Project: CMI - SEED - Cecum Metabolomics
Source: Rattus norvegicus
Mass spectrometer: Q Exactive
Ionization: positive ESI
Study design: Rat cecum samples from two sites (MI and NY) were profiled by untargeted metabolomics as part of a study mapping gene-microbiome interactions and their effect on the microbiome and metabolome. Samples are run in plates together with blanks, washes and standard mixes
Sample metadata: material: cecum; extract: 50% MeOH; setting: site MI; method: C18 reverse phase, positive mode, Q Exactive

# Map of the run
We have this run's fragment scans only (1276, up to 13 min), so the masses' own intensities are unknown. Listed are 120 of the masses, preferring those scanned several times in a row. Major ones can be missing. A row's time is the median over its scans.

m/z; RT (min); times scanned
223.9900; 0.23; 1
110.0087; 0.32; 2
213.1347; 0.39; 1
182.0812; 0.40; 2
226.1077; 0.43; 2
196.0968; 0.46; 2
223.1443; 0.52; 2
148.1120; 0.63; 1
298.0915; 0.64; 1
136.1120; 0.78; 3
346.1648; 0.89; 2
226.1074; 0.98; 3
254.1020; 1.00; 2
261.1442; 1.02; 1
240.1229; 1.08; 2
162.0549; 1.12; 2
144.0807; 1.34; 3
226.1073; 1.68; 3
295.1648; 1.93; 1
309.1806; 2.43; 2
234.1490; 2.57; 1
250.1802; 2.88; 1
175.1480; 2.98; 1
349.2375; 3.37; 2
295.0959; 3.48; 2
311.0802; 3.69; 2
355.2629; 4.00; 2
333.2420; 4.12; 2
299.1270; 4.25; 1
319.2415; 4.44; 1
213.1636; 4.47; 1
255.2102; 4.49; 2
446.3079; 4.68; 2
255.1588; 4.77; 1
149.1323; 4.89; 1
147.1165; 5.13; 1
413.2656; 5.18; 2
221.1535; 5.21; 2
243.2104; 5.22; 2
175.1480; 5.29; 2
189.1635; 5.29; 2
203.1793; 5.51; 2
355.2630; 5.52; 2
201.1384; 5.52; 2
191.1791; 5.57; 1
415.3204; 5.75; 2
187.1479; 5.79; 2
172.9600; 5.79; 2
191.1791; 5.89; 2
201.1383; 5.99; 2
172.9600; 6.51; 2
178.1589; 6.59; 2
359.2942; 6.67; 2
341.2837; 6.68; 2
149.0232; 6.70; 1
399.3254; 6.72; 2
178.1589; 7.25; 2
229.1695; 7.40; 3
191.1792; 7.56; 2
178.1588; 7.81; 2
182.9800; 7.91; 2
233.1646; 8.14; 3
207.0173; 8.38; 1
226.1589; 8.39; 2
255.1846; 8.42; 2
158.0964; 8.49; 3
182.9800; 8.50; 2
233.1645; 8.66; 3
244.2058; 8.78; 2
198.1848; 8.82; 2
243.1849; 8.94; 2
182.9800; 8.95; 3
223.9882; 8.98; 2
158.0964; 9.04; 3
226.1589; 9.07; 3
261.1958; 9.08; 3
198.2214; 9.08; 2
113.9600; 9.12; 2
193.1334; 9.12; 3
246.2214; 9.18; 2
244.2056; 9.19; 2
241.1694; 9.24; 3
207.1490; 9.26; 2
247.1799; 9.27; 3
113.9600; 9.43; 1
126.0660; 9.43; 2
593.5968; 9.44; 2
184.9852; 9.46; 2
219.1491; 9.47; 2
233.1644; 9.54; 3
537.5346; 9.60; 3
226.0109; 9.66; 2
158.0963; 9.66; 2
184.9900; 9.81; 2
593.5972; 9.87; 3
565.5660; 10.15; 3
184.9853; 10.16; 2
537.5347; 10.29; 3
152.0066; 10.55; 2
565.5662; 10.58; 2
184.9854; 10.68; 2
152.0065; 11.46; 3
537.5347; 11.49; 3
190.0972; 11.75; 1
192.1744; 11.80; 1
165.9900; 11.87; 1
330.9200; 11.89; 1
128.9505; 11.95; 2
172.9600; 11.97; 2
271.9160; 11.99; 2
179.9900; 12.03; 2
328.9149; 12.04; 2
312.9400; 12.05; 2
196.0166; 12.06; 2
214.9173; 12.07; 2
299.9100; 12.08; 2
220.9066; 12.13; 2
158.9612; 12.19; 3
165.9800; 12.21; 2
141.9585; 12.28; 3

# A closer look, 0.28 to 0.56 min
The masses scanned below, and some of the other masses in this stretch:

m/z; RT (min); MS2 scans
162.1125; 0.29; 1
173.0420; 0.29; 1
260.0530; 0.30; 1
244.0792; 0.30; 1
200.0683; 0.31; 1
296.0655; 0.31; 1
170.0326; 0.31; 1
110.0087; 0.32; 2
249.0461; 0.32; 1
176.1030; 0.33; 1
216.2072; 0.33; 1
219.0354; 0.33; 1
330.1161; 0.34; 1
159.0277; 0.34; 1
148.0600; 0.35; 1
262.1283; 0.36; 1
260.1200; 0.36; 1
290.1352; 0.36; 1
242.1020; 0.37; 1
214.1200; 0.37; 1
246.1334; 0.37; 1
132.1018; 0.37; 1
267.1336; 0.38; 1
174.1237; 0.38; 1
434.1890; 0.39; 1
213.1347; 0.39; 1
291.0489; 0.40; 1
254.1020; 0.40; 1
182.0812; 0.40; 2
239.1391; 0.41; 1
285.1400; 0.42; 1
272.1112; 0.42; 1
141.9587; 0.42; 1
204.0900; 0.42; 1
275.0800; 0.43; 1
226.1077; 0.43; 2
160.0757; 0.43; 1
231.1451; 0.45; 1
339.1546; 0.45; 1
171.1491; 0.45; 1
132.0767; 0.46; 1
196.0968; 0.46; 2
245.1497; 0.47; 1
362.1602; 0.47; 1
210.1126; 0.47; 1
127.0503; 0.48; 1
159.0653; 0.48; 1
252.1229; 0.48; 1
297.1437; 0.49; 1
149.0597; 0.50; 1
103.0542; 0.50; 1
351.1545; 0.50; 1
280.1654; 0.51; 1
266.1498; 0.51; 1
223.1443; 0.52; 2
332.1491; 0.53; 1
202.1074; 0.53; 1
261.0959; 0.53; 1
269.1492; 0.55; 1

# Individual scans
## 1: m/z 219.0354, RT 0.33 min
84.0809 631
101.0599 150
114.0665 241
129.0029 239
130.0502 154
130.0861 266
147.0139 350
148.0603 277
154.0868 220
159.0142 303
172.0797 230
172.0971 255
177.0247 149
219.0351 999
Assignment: Losses from the precursor: C2H2O to 177.0247, C2H4O2 to 159.0142. By mass alone: 148.0603 C5H10NO4+. No formula scored well. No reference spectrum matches.

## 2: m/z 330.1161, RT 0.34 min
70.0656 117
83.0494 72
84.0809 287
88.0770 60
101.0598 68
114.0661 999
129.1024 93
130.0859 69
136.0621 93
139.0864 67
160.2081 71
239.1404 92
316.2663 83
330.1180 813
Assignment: By mass alone: 139.0864 C7H11N2O+, 130.0859 C6H12NO2+, 129.1024 C6H13N2O+, 114.0661 C4H8N3O+, 101.0598 C5H9O2+, 84.0809 C5H10N+, 83.0494 C5H7O+, 70.0656 C4H8N+. Possible markers: 84.0809 (lysine or pipecolate immonium). No formula scored well. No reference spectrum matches.

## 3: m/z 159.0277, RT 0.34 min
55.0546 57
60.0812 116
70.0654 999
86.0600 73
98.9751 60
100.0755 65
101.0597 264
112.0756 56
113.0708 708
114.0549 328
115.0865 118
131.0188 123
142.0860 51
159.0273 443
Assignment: Best ion formula, uncertain: C5H4N4NaO+. May be an in-source fragment. Much of the strong signal is not assigned to this ion.

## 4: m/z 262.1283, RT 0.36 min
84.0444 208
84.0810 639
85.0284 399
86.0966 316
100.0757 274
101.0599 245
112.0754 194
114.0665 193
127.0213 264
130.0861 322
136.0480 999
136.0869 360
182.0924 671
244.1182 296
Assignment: Losses from the precursor: H2O to 244.1182, C5H8O4 to 130.0861, C6H10O5 to 100.0757, C6H8O6 to 86.0966. By mass alone: 136.0869 C7H10N3+, 130.0861 C6H12NO2+, 114.0665 C4H8N3O+, 112.0754 C6H10NO+, 101.0599 C5H9O2+, 100.0757 C5H10NO+, 86.0966 C5H12N+, 85.0284 C4H5O2+, 84.0810 C5H10N+, 84.0444 C4H6NO+. Possible markers: 86.0966 (leucine or isoleucine immonium), 84.0810 (lysine or pipecolate immonium), 84.0444 (glutamate or glutamine fragment). No formula scored well. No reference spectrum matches.

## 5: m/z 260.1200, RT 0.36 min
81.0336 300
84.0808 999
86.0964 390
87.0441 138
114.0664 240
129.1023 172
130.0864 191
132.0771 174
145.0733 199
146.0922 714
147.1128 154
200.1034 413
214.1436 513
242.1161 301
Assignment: By mass alone: 147.1128 C6H15N2O2+, 146.0922 C5H12N3O2+, 130.0864 C6H12NO2+, 129.1023 C6H13N2O+, 87.0441 C4H7O2+. No formula scored well. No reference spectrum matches.

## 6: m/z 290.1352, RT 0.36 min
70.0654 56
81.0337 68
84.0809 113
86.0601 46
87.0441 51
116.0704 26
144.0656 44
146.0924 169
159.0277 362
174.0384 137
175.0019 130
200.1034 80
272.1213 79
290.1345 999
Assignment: Best ion formula, uncertain: C11H20N3O6+. A better scan would help confirm this. (p = 0.83).
Peak formulas, by exact mass: 70.0654 C4H8N+ | 81.0337 C5H5O+ | 84.0809 C5H10N+ | 86.0601 C4H8NO+ | 87.0441 C4H7O2+ | 116.0704 C5H10NO2+ | 144.0656 C6H10NO3+ | 146.0924 C5H12N3O2+ | 159.0277 C4H5N3O4+• | 200.1034 C8H14N3O3+ | 290.1345 precursor

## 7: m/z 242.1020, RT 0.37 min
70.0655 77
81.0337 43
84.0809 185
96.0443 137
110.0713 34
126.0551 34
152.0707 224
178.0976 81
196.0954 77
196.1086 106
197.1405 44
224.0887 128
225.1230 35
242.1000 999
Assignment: Losses from the precursor: C6H10O4 to 96.0443. Formula candidates: C11H16NO5+, score 0.93. The first would be C11H15NO5 as [M+H]+. Under C11H16NO5+: fragment formulas: 152.0707 C8H10NO2+, 126.0551 C6H8NO2+, 96.0443 C5H6NO+, 84.0809 C5H10N+, 81.0337 C5H5O+, 70.0655 C4H8N+. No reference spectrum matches.

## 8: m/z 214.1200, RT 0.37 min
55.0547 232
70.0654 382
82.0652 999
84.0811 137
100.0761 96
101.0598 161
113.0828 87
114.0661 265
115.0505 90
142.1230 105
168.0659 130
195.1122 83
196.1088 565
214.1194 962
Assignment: C9H16N3O3+; most likely C9H15N3O3 as [M+H]+. No structure assigned. (p = 0.71).
Peak formulas, by exact mass: 55.0547 C4H7+ | 70.0654 C4H8N+ | 82.0652 C5H8N+ | 84.0811 C5H10N+ | 100.0761 C5H10NO+ | 101.0598 C5H9O2+ | 114.0661 C4H8N3O+ | 115.0505 C4H7N2O2+ | 142.1230 C8H16NO+ | 168.0659 C8H10NO3+ | 196.1088 C9H14N3O2+ | 214.1194 precursor

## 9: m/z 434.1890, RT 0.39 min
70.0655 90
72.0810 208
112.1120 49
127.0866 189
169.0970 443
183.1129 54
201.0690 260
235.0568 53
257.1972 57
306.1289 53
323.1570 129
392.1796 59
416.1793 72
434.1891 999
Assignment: C17H32N5O4S2+; most likely C17H31N5O4S2 as [M+H]+. No structure assigned. (p = 0.87).
Peak formulas, by exact mass: 70.0655 C4H8N+ | 72.0810 C4H10N+ | 112.1120 C7H14N+ | 127.0866 C6H11N2O+ | 169.0970 C8H13N2O2+ | 183.1129 C9H15N2O2+ | 257.1972 C12H25N4O2+ | 323.1570 C12H27N4O2S2+ | 416.1793 C17H30N5O3S2+ | 434.1891 precursor

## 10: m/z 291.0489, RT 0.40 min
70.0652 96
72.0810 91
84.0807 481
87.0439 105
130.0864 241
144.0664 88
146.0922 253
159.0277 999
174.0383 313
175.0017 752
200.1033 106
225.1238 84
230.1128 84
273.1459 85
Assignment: Tentatively Deoxyinosine, O=c1[nH]cnc2c1ncn2C1CC(O)C(CO)O1 (C10H12N4O4, [M+K]+). (p = 0.60).
Peak formulas, by exact mass: 70.0652 C4H8N+ | 72.0810 C4H10N+ | 84.0807 C5H10N+ | 87.0439 C4H7O2+ | 144.0664 C6H10NO3+ | 174.0383 C4H6N4O4+•
Chance of each structure for C10H12N4O4 [M+K]+: Deoxyinosine, O=c1[nH]cnc2c1ncn2C1CC(O)C(CO)O1: 0.60 | something else: 0.40

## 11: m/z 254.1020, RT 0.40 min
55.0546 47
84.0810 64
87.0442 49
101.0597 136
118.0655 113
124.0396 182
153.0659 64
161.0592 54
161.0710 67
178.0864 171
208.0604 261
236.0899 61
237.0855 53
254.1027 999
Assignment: Best ion formula, uncertain: C12H16NO5+. (p = 0.54).
Peak formulas, by exact mass: 55.0546 C4H7+ | 84.0810 C5H10N+ | 87.0442 C4H7O2+ | 101.0597 C5H9O2+ | 118.0655 C8H8N+ | 124.0396 C6H6NO2+ | 161.0592 C10H9O2+ | 178.0864 C10H12NO2+ | 208.0604 C10H10NO4+ | 254.1027 precursor

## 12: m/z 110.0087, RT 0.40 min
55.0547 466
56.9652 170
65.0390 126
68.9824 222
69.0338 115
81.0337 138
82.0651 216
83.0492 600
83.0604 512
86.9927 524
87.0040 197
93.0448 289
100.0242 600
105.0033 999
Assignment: Likely magnesium adduct ion: MgC3H4NO2+. (p = 0.79)

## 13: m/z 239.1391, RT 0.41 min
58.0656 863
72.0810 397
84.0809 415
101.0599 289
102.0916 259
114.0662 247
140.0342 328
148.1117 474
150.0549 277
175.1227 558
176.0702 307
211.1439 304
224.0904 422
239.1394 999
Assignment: Best ion formula, uncertain: C12H19N2O3+. A better scan would help confirm this. (p = 0.89).
Peak formulas, by exact mass: 58.0656 C3H8N+ | 72.0810 C4H10N+ | 84.0809 C5H10N+ | 101.0599 C5H9O2+ | 102.0916 C5H12NO+ | 140.0342 C6H6NO3+ | 148.1117 C10H14N+ | 150.0549 C8H8NO2+ | 175.1227 C11H15N2+ | 176.0702 C10H10NO2+ | 211.1439 C11H19N2O2+ | 239.1394 precursor

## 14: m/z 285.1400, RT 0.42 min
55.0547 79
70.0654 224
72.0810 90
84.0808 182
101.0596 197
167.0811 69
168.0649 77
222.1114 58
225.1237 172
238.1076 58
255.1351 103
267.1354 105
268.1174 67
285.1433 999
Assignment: By mass alone: 101.0596 C5H9O2+, 84.0808 C5H10N+, 72.0810 C4H10N+, 70.0654 C4H8N+, 55.0547 C4H7+. Possible markers: 84.0808 (lysine or pipecolate immonium), 70.0654 (proline immonium). No formula scored well. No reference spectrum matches.

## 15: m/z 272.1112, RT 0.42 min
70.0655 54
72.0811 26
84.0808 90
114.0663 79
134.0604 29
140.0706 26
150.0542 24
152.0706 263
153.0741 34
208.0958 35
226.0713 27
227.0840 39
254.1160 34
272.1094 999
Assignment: Losses from the precursor: CH2O2 + H2O to 208.0958. By mass alone: 152.0706 C8H10NO2+, 140.0706 C7H10NO2+, 114.0663 C4H8N3O+, 84.0808 C5H10N+, 72.0811 C4H10N+, 70.0655 C4H8N+. Possible markers: 84.0808 (lysine or pipecolate immonium), 70.0655 (proline immonium). Formula candidates: C6H19N5O5P+, score 0.20. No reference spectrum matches.

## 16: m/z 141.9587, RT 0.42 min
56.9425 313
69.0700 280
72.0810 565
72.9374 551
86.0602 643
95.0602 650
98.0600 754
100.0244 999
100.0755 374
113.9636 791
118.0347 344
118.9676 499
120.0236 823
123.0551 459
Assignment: Likely iron adduct ion: FeC3H4NO2+. A better scan would help confirm this. (p = 0.94)

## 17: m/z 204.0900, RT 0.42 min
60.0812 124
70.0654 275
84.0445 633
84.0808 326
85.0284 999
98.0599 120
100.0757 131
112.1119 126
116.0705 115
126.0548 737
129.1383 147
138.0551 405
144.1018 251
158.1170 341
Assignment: By mass alone: 138.0551 C7H8NO2+, 112.1119 C7H14N+, 100.0757 C5H10NO+, 98.0599 C5H8NO+, 84.0808 C5H10N+, 84.0445 C4H6NO+, 70.0654 C4H8N+, 60.0812 C3H10N+. Possible markers: 84.0808 (lysine or pipecolate immonium), 84.0445 (glutamate or glutamine fragment), 70.0654 (proline immonium). No formula scored well. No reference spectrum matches.

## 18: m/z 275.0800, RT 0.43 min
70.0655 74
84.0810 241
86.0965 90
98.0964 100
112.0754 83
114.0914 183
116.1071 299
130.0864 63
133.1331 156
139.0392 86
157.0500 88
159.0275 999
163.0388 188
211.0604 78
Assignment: By mass alone: 139.0392 C7H7O3+, 130.0864 C6H12NO2+, 116.1071 C6H14NO+, 114.0914 C6H12NO+, 112.0754 C6H10NO+, 98.0964 C6H12N+, 86.0965 C5H12N+, 84.0810 C5H10N+, 70.0655 C4H8N+. Possible markers: 84.0810 (lysine or pipecolate immonium). Formula candidates: C9H15N4O4S+, score 0.12. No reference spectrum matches.

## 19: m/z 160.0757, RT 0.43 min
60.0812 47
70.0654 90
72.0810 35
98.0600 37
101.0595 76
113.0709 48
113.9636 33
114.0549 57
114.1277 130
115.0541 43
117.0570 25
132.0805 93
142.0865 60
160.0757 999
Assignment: C10H10NO+; most likely C10H9NO as [M+H]+. No structure assigned.

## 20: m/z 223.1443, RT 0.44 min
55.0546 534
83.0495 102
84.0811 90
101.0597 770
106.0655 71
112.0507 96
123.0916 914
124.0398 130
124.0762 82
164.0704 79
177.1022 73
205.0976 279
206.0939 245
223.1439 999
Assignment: Best ion formula, uncertain: C12H19N2O2+. (p = 0.64).
Peak formulas, by exact mass: 55.0546 C4H7+ | 83.0495 C5H7O+ | 84.0811 C5H10N+ | 101.0597 C5H9O2+ | 106.0655 C7H8N+ | 123.0916 C7H11N2+ | 124.0398 C6H6NO2+ | 124.0762 C7H10NO+ | 164.0704 C9H10NO2+ | 177.1022 C10H13N2O+ | 223.1439 precursor

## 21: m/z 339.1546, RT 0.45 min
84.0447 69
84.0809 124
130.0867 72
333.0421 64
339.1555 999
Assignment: C16H23N2O6+; most likely C16H22N2O6 as [M+H]+. No structure assigned. (p = 0.73).
Peak formulas, by exact mass: 84.0447 C4H6NO+ | 84.0809 C5H10N+ | 130.0867 C6H12NO2+ | 339.1555 precursor

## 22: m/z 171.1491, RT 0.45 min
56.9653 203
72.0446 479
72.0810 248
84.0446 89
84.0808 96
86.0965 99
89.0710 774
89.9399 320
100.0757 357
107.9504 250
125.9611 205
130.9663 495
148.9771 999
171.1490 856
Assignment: Best ion formula, uncertain: C9H19N2O+.

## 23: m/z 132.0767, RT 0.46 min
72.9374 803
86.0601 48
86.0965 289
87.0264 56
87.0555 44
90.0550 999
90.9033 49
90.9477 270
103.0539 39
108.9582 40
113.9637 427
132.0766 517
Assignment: Likely Creatine, CN(CC(=O)O)C(=N)N (C4H9N3O2, [M+H]+). Much of the strong signal is not assigned to this ion.

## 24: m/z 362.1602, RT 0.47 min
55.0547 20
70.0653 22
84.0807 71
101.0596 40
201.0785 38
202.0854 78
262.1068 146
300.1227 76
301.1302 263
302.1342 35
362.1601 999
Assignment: Formula candidates: C19H24NO6+, score 0.68. Under C19H24NO6+: assigned ions: 300.1227 C17H18NO4+, 262.1068 C14H16NO4+, 202.0854 C12H12NO2+, 101.0596 C5H9O2+, 55.0547 C4H7+. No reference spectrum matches.

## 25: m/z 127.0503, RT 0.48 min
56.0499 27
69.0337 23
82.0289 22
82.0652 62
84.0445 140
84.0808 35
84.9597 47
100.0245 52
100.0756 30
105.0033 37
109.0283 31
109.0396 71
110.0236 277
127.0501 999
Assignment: Likely Thymine, Cc1cnc(O)nc1O (C5H6N2O2, [M+H]+). (p = 0.88). Class: Diazines.
Peak formulas, by exact mass: 56.0499 C3H6N+ | 69.0337 C4H5O+ | 82.0289 C4H4NO+ | 84.0445 C4H6NO+ | 109.0396 C5H5N2O+ | 110.0236 C5H4NO2+ | 127.0501 precursor
Chance of each structure for C5H6N2O2 [M+H]+: Thymine, Cc1cnc(O)nc1O: 0.88 | something else: 0.12

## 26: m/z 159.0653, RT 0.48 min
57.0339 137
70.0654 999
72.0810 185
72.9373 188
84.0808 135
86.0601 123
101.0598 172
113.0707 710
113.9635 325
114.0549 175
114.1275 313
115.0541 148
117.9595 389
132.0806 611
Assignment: By mass alone: 114.0549 C5H8NO2+, 113.0707 C5H9N2O+, 101.0598 C5H9O2+, 86.0601 C4H8NO+, 57.0339 C3H5O+. No formula scored well. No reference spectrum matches.

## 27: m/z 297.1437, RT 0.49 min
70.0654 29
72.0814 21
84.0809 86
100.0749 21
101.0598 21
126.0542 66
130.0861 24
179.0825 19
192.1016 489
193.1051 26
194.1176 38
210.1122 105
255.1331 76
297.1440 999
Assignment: C14H21N2O5+; most likely C14H20N2O5 as [M+H]+. No structure assigned. A better scan would help confirm this. (p = 0.88).
Peak formulas, by exact mass: 70.0654 C4H8N+ | 72.0814 C4H10N+ | 84.0809 C5H10N+ | 100.0749 C5H10NO+ | 101.0598 C5H9O2+ | 126.0542 C6H8NO2+ | 130.0861 C6H12NO2+ | 192.1016 C11H14NO2+ | 194.1176 C11H16NO2+ | 210.1122 C11H16NO3+ | 255.1331 C12H19N2O4+ | 297.1440 precursor
Chance of each structure for C14H20N2O5 [M+H]+: CC(=O)NC(CCCCn1cc(O)c(=O)cc1C)C(=O)O (in silico): 0.06 | CC(=O)NC(CCCCn1ccc(=O)c(O)c1C)C(=O)O (in silico): 0.04 | CC(=O)NC(CCCCNCC(=O)c1ccco1)C(=O)O (in silico): 0.03 | something else: 0.87

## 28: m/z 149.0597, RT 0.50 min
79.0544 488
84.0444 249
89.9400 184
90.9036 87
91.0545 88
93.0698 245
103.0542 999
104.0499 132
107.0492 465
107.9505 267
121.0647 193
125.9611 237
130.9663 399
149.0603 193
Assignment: C9H9O2+; most likely C9H8O2 as [M+H]+. No structure assigned. (p = 0.87).
Peak formulas, by exact mass: 79.0544 C6H7+ | 91.0545 C7H7+ | 93.0698 C7H9+ | 103.0542 C8H7+ | 107.0492 C7H7O+ | 121.0647 C8H9O+ | 149.0603 precursor

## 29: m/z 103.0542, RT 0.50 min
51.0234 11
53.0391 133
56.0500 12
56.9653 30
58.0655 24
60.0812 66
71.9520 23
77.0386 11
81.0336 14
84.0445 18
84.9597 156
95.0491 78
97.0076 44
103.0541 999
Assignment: Composition C8H7+; not identified further. A better scan would help confirm this.

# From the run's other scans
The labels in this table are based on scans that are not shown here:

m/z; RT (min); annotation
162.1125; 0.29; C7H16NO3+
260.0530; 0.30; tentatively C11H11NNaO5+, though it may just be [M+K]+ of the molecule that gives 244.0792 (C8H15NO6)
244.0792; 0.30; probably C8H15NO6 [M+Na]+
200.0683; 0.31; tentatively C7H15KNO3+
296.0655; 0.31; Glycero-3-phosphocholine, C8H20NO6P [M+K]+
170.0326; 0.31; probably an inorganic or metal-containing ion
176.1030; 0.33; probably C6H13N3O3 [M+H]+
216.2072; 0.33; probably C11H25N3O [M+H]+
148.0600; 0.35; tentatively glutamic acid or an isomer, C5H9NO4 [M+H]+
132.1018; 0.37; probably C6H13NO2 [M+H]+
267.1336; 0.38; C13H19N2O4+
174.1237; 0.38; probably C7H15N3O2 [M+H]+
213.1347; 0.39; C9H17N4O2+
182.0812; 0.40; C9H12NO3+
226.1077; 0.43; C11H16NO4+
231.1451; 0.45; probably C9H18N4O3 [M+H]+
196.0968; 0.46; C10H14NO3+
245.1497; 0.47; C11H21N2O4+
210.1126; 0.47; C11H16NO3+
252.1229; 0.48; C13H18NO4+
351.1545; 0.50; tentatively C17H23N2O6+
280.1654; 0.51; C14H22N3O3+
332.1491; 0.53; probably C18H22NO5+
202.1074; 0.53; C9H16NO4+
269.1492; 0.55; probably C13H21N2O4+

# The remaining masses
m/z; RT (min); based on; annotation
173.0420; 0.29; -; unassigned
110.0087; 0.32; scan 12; probably a magnesium adduct ion
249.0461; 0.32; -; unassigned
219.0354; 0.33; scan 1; unassigned
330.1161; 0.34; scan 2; unassigned
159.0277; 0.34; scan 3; tentatively C5H4N4NaO+ (the spectrum may be mixed)
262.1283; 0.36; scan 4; unassigned
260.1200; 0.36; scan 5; unassigned
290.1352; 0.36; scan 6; tentatively C11H20N3O6+
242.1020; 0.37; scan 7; unassigned
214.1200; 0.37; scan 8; probably C9H15N3O3 [M+H]+
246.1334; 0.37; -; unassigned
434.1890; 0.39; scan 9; probably C17H31N5O4S2 [M+H]+
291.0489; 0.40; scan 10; tentatively Deoxyinosine, C10H12N4O4 [M+K]+
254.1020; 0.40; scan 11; tentatively C12H16NO5+
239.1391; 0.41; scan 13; tentatively C12H19N2O3+
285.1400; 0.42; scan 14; unassigned
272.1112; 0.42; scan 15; unassigned
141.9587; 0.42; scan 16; probably an iron adduct ion
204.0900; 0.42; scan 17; unassigned
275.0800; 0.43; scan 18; unassigned
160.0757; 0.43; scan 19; probably C10H9NO [M+H]+
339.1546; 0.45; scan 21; probably C16H22N2O6 [M+H]+
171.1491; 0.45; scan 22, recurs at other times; tentatively C9H19N2O+ (perhaps background, or a peak's tail)
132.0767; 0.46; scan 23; likely Creatine, C4H9N3O2 [M+H]+ (the spectrum may be mixed)
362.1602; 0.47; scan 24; unassigned
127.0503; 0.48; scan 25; likely Thymine, C5H6N2O2 [M+H]+
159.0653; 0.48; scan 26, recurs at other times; unassigned (perhaps background, or a peak's tail)
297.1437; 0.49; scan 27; probably C14H20N2O5 [M+H]+
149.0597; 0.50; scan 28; probably C9H8O2 [M+H]+
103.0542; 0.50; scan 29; probably C8H7+
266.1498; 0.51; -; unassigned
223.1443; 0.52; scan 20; tentatively C12H19N2O2+
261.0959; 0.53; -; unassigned